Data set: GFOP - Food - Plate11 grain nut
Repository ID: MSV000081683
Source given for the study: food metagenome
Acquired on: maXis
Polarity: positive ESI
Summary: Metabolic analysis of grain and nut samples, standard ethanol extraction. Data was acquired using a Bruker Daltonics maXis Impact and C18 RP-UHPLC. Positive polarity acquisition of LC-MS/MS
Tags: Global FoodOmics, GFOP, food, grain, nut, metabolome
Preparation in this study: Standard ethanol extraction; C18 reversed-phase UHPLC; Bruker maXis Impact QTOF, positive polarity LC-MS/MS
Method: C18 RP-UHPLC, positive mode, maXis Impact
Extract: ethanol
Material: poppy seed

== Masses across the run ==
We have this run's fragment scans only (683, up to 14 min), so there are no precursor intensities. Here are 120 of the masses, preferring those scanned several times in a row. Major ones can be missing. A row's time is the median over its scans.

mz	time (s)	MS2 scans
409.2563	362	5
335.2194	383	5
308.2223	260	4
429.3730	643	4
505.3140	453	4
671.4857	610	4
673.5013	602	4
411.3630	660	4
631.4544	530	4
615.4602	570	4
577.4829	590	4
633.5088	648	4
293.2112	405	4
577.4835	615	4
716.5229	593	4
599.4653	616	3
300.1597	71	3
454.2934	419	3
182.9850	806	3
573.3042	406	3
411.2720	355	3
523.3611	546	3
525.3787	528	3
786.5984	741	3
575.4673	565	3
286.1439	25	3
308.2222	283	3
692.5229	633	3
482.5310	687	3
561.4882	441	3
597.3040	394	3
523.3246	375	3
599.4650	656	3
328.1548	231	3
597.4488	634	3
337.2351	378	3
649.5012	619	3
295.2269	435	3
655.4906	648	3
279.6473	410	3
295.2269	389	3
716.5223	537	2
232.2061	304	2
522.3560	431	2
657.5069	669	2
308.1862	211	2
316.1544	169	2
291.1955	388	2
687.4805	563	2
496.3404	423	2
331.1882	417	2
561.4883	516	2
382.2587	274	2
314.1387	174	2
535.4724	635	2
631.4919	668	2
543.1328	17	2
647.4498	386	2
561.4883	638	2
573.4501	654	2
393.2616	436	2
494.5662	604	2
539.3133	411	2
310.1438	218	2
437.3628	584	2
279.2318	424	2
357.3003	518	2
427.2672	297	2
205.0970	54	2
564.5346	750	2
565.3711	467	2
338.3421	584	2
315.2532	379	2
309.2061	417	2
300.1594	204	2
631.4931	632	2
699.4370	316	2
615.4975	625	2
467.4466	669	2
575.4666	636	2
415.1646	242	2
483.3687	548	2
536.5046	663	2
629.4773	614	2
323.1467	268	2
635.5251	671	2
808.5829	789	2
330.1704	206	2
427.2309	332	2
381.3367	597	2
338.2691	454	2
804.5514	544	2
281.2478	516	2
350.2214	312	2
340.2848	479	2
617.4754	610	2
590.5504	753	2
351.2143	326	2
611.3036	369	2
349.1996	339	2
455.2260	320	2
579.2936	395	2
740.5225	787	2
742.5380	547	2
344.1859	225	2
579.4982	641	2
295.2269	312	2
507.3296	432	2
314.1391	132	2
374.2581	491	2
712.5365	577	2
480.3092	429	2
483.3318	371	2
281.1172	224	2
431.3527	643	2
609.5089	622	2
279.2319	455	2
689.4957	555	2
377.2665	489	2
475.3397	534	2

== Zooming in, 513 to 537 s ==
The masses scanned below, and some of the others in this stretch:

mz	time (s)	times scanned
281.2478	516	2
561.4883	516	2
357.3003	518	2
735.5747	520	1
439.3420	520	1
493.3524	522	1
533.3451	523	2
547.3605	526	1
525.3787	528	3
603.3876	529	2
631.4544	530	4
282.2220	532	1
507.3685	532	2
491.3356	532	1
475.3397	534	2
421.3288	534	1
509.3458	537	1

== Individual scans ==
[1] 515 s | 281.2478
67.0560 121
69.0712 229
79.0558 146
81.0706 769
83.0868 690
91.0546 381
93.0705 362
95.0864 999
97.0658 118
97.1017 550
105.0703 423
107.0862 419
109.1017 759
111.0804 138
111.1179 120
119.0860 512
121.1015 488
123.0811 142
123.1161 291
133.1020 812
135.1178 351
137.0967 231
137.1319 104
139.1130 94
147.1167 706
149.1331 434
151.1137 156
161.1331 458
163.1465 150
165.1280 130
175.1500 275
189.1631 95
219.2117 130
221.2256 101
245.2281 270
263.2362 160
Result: The ion is C18H33O2+. Likely class: Fatty Acyls.
Annotated peaks: 81.0706 = C6H9+; 91.0546 = C7H7+; 93.0705 = C7H9+; 95.0864 = C7H11+; 97.0658 = C6H9O+; 97.1017 = C7H13+; 105.0703 = C8H9+; 107.0862 = C8H11+; 109.1017 = C8H13+; 111.0804 = C7H11O+; 111.1179 = C8H15+; 119.0860 = C9H11+; 121.1015 = C9H13+; 123.0811 = C8H11O+; 133.1020 = C10H13+; 135.1178 = C10H15+; 137.0967 = C9H13O+; 137.1319 = C10H17+; 139.1130 = C9H15O+; 147.1167 = C11H15+; 149.1331 = C11H17+; 165.1280 = C11H17O+; 219.2117 = C16H27+

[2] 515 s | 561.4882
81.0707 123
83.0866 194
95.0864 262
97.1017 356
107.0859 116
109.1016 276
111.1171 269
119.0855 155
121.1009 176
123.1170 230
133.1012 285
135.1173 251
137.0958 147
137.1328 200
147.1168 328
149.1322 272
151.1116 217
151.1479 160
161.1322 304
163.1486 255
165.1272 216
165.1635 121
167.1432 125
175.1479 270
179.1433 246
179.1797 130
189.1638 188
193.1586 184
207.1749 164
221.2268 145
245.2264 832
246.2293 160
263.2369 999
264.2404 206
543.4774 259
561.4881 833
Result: The ion is C36H65O4+. Likely class: Fatty Acyls.
Annotated peaks: 81.0707 = C6H9+; 83.0866 = C6H11+; 95.0864 = C7H11+; 97.1017 = C7H13+; 107.0859 = C8H11+; 109.1016 = C8H13+; 111.1171 = C8H15+; 119.0855 = C9H11+; 121.1009 = C9H13+; 123.1170 = C9H15+; 133.1012 = C10H13+; 135.1173 = C10H15+; 137.0958 = C9H13O+; 137.1328 = C10H17+; 147.1168 = C11H15+; 149.1322 = C11H17+; 151.1116 = C10H15O+; 151.1479 = C11H19+; 161.1322 = C12H17+; 163.1486 = C12H19+; 165.1272 = C11H17O+; 165.1635 = C12H21+; 167.1432 = C11H19O+; 175.1479 = C13H19+; 179.1433 = C12H19O+; 179.1797 = C13H23+; 189.1638 = C14H21+; 193.1586 = C13H21O+; 207.1749 = C14H23O+; 221.2268 = C16H29+; 245.2264 = C18H29+; 263.2369 = C18H31O+; 543.4774 = C36H63O3+; 561.4881 = precursor

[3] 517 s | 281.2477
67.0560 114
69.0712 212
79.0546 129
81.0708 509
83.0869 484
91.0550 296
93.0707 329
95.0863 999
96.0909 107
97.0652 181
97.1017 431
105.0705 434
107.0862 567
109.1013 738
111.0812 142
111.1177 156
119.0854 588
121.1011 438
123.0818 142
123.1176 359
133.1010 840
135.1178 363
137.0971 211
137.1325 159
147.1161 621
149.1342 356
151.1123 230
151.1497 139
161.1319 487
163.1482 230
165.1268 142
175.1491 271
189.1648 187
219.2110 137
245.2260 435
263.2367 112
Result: The ion is C18H33O2+. Likely class: Fatty Acyls.
Annotated peaks: 79.0546 = C6H7+; 81.0708 = C6H9+; 91.0550 = C7H7+; 93.0707 = C7H9+; 95.0863 = C7H11+; 97.0652 = C6H9O+; 97.1017 = C7H13+; 105.0705 = C8H9+; 107.0862 = C8H11+; 109.1013 = C8H13+; 111.0812 = C7H11O+; 111.1177 = C8H15+; 119.0854 = C9H11+; 121.1011 = C9H13+; 123.1176 = C9H15+; 133.1010 = C10H13+; 135.1178 = C10H15+; 137.0971 = C9H13O+; 137.1325 = C10H17+; 151.1123 = C10H15O+; 163.1482 = C12H19+; 219.2110 = C16H27+; 263.2367 = C18H31O+

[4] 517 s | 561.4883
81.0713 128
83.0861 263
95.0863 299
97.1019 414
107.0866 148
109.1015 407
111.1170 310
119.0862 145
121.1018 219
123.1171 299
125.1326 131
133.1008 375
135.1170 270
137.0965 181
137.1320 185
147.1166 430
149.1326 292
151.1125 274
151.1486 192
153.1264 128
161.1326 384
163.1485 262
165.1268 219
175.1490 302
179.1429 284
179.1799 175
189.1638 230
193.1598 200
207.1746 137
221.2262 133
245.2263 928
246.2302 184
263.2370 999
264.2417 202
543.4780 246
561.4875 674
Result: The ion is C36H65O4+. Likely class: Fatty Acyls.
Annotated peaks: 83.0861 = C6H11+; 95.0863 = C7H11+; 97.1019 = C7H13+; 107.0866 = C8H11+; 109.1015 = C8H13+; 111.1170 = C8H15+; 119.0862 = C9H11+; 121.1018 = C9H13+; 123.1171 = C9H15+; 125.1326 = C9H17+; 133.1008 = C10H13+; 135.1170 = C10H15+; 137.0965 = C9H13O+; 137.1320 = C10H17+; 147.1166 = C11H15+; 149.1326 = C11H17+; 151.1125 = C10H15O+; 151.1486 = C11H19+; 161.1326 = C12H17+; 163.1485 = C12H19+; 175.1490 = C13H19+; 179.1429 = C12H19O+; 179.1799 = C13H23+; 189.1638 = C14H21+; 193.1598 = C13H21O+; 207.1746 = C14H23O+; 221.2262 = C16H29+; 245.2263 = C18H29+; 263.2370 = C18H31O+; 543.4780 = C36H63O3+; 561.4875 = precursor

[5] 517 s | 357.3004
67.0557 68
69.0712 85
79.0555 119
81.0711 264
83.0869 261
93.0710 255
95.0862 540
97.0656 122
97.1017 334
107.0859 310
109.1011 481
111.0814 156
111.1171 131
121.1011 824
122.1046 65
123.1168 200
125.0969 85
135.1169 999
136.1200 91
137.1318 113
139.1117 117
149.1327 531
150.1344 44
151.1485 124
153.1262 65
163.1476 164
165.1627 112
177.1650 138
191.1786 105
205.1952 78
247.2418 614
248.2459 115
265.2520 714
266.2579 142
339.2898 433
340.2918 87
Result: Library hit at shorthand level: MG 18:1 | C21H40O4 | [M+H]+. The chain is known only by its carbons and double bonds. (monoacylglycerol).
Annotated peaks: 81.0711 = C6H9+; 93.0710 = C7H9+; 95.0862 = C7H11+; 97.0656 = C6H9O+; 97.1017 = C7H13+; 107.0859 = C8H11+; 109.1011 = C8H13+; 111.0814 = C7H11O+; 111.1171 = C8H15+; 121.1011 = C9H13+; 123.1168 = C9H15+; 125.0969 = C8H13O+; 135.1169 = C10H15+; 139.1117 = C9H15O+; 149.1327 = C11H17+; 151.1485 = C11H19+; 163.1476 = C12H19+; 177.1650 = C13H21+; 247.2418 = C18H31+; 339.2898 = C21H39O3+

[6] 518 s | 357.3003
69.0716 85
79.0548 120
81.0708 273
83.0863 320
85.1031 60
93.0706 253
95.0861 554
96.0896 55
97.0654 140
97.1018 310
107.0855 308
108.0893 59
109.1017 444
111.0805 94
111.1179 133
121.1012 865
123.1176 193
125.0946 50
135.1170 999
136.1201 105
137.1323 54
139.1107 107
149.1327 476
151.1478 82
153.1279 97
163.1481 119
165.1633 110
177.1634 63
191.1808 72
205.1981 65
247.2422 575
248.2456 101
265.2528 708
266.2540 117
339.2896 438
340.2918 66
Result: Lipid MG 18:1 (C21H40O4, [M+H]+), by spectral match. The chain is known only by its carbons and double bonds. (monoacylglycerol).
Annotated peaks: 81.0708 = C6H9+; 83.0863 = C6H11+; 93.0706 = C7H9+; 95.0861 = C7H11+; 97.0654 = C6H9O+; 97.1018 = C7H13+; 107.0855 = C8H11+; 109.1017 = C8H13+; 111.0805 = C7H11O+; 111.1179 = C8H15+; 121.1012 = C9H13+; 123.1176 = C9H15+; 135.1170 = C10H15+; 137.1323 = C10H17+; 149.1327 = C11H17+; 151.1478 = C11H19+; 153.1279 = C10H17O+; 163.1481 = C12H19+; 165.1633 = C12H21+; 177.1634 = C13H21+; 191.1808 = C14H23+; 247.2422 = C18H31+; 265.2528 = C18H33O+; 339.2896 = C21H39O3+

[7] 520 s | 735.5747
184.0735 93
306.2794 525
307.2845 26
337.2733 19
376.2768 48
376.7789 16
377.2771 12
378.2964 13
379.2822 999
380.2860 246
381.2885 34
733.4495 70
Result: Comes out with scan 5, and together they fit one molecule, C21H40O4, as [M+H]+ there and [2M+Na]+ here. That would make the ion C42H80NaO8+.
Annotated peaks: 379.2822 = C21H40NaO4+

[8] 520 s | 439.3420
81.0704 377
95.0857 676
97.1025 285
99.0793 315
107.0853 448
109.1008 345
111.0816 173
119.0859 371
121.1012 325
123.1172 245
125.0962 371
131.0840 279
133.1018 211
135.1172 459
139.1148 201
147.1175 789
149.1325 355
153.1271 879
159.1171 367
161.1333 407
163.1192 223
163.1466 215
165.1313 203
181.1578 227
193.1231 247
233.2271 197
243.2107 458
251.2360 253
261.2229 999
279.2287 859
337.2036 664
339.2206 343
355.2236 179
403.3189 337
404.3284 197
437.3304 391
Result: Tentative composition C26H47O5+.
Annotated peaks: 81.0704 = C6H9+; 95.0857 = C7H11+; 107.0853 = C8H11+; 109.1008 = C8H13+; 111.0816 = C7H11O+; 119.0859 = C9H11+; 121.1012 = C9H13+; 123.1172 = C9H15+; 125.0962 = C8H13O+; 133.1018 = C10H13+; 135.1172 = C10H15+; 147.1175 = C11H15+; 149.1325 = C11H17+; 153.1271 = C10H17O+; 159.1171 = C12H15+; 161.1333 = C12H17+; 193.1231 = C12H17O2+; 233.2271 = C17H29+; 261.2229 = C18H29O+; 404.3284 = C26H44O3+•

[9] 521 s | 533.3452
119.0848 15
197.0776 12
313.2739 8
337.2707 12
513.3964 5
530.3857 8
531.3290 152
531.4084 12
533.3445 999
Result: Tentative composition C29H50NaO7+.

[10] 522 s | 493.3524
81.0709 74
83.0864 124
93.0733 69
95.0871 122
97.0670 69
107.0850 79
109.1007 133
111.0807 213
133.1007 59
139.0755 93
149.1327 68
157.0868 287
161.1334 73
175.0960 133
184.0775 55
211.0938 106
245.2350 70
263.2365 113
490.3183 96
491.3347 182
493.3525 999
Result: Tentative composition C29H49O6+.
Ranked candidates for C29H48O6 [M+H]+: 28-Homodolicholide, CC=C(C(C)C)C(O)C(O)C(C)C1CCC2C3COC(=O)C4CC(O)C(O)CC4(C)C3CCC12C (0.07); CC(C1CCC1)C(O)C(O)C(C)C1CCC2C3CC(=O)OC4CC(O)C(O)CC4(C)C3CCC12C (0.05); CCC(O)C(C)C1OC1CC(C)C=CC=C(C)C1OC(=O)CC(OC)CCCC(OC)C=CC1C (0.04); other (0.84)
Annotated peaks: 81.0709 = C6H9+; 83.0864 = C6H11+; 107.0850 = C8H11+; 109.1007 = C8H13+; 111.0807 = C7H11O+; 133.1007 = C10H13+; 139.0755 = C8H11O2+; 149.1327 = C11H17+; 157.0868 = C8H13O3+; 161.1334 = C12H17+; 175.0960 = C8H15O4+; 493.3525 = precursor

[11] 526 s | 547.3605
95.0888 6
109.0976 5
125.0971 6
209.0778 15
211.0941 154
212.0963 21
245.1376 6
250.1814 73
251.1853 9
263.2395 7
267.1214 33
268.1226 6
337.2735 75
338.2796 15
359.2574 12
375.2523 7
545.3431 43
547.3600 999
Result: Tentative composition C30H52NaO7+.
Annotated peaks: 125.0971 = C8H13O+; 211.0941 = C9H16NaO4+; 267.1214 = C12H20NaO5+; 337.2735 = C21H37O3+; 359.2574 = C21H36NaO3+; 375.2523 = C21H36NaO4+; 547.3600 = precursor

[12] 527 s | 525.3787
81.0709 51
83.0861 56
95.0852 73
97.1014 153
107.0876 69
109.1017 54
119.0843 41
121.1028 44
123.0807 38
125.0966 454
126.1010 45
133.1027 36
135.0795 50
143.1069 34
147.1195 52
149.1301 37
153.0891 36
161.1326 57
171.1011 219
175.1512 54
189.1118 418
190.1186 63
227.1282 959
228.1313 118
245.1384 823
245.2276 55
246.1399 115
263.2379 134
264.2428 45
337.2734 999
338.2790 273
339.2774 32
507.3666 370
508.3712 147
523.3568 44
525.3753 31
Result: The ion is C30H53O7+. Likely class: Glycerolipids.
Annotated peaks: 81.0709 = C6H9+; 83.0861 = C6H11+; 95.0852 = C7H11+; 97.1014 = C7H13+; 109.1017 = C8H13+; 125.0966 = C8H13O+; 161.1326 = C12H17+; 171.1011 = C9H15O3+; 189.1118 = C9H17O4+; 227.1282 = C12H19O4+; 245.1384 = C12H21O5+; 245.2276 = C18H29+; 263.2379 = C18H31O+; 525.3753 = precursor

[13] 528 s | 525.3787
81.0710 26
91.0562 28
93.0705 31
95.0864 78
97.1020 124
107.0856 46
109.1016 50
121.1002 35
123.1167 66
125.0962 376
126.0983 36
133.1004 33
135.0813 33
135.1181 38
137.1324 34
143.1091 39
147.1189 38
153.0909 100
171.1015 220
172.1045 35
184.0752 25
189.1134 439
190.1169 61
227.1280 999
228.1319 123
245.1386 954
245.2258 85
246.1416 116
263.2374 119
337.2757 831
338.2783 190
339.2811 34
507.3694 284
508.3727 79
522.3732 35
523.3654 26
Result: Tentative composition C30H53O7+.
Annotated peaks: 95.0864 = C7H11+; 97.1020 = C7H13+; 107.0856 = C8H11+; 109.1016 = C8H13+; 123.1167 = C9H15+; 125.0962 = C8H13O+; 153.0909 = C9H13O2+; 171.1015 = C9H15O3+; 189.1134 = C9H17O4+; 227.1280 = C12H19O4+; 245.1386 = C12H21O5+; 263.2374 = C18H31O+; 337.2757 = C21H37O3+; 507.3694 = C30H51O6+

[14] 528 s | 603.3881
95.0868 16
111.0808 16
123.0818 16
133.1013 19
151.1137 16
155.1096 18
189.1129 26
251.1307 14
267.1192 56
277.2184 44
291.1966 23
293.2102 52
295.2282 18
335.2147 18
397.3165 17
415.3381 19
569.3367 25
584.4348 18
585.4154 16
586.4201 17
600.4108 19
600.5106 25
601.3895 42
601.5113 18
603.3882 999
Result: Low-mass fragments fit 133.1013 C10H13+, 111.0808 C7H11O+.

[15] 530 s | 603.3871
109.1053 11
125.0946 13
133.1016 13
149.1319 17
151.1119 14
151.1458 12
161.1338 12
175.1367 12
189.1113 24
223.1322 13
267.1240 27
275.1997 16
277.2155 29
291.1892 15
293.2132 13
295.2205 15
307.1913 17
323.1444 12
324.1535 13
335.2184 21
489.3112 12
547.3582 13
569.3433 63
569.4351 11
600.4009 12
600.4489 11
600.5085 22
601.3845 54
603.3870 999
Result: Low-mass fragments fit 151.1119 C10H15O+, 133.1016 C10H13+.

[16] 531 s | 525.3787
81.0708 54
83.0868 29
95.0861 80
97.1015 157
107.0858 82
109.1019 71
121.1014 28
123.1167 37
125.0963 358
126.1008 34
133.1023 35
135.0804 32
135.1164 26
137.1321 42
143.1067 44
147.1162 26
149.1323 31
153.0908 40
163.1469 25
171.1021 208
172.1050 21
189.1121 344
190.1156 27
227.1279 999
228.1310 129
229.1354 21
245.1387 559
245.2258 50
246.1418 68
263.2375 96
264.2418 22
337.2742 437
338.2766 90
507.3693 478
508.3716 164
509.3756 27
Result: Tentative composition C30H53O7+.
Annotated peaks: 81.0708 = C6H9+; 95.0861 = C7H11+; 97.1015 = C7H13+; 107.0858 = C8H11+; 109.1019 = C8H13+; 125.0963 = C8H13O+; 137.1321 = C10H17+; 143.1067 = C8H15O2+; 153.0908 = C9H13O2+; 171.1021 = C9H15O3+; 189.1121 = C9H17O4+; 227.1279 = C12H19O4+; 245.1387 = C12H21O5+; 263.2375 = C18H31O+; 337.2742 = C21H37O3+; 507.3693 = C30H51O6+

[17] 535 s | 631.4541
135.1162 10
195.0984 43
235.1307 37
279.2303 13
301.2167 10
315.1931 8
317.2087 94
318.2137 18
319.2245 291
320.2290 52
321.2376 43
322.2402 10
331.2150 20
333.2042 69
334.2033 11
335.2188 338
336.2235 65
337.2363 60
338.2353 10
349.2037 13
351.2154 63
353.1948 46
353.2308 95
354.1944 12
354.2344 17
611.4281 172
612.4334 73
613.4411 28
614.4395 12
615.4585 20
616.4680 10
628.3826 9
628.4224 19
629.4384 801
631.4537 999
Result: The ion is C36H64NaO7+. This scan alone may not settle the call.

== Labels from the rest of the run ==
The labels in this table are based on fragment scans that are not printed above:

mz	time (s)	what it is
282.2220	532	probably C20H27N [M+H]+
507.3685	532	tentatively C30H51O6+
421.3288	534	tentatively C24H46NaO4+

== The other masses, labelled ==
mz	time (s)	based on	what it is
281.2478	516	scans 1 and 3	C18H33O2+
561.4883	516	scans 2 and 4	C36H65O4+
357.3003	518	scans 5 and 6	putatively MG 18:1, C21H40O4 [M+H]+
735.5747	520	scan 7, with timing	probably [2M+Na]+ of the molecule that gives 357.3003 (putatively MG 18:1)
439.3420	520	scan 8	tentatively C26H47O5+
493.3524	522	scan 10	tentatively C29H49O6+
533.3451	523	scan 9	tentatively C29H50NaO7+
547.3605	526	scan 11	tentatively C30H52NaO7+
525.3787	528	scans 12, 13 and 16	C30H53O7+
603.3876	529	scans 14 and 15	unknown
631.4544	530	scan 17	probably C36H64NaO7+
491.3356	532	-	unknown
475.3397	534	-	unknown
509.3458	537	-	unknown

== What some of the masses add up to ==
- At 518 s, 2 masses probably come from one molecule, putatively MG 18:1 (C21H40O4): 357.3003 [M+H]+ and 735.5747 [2M+Na]+.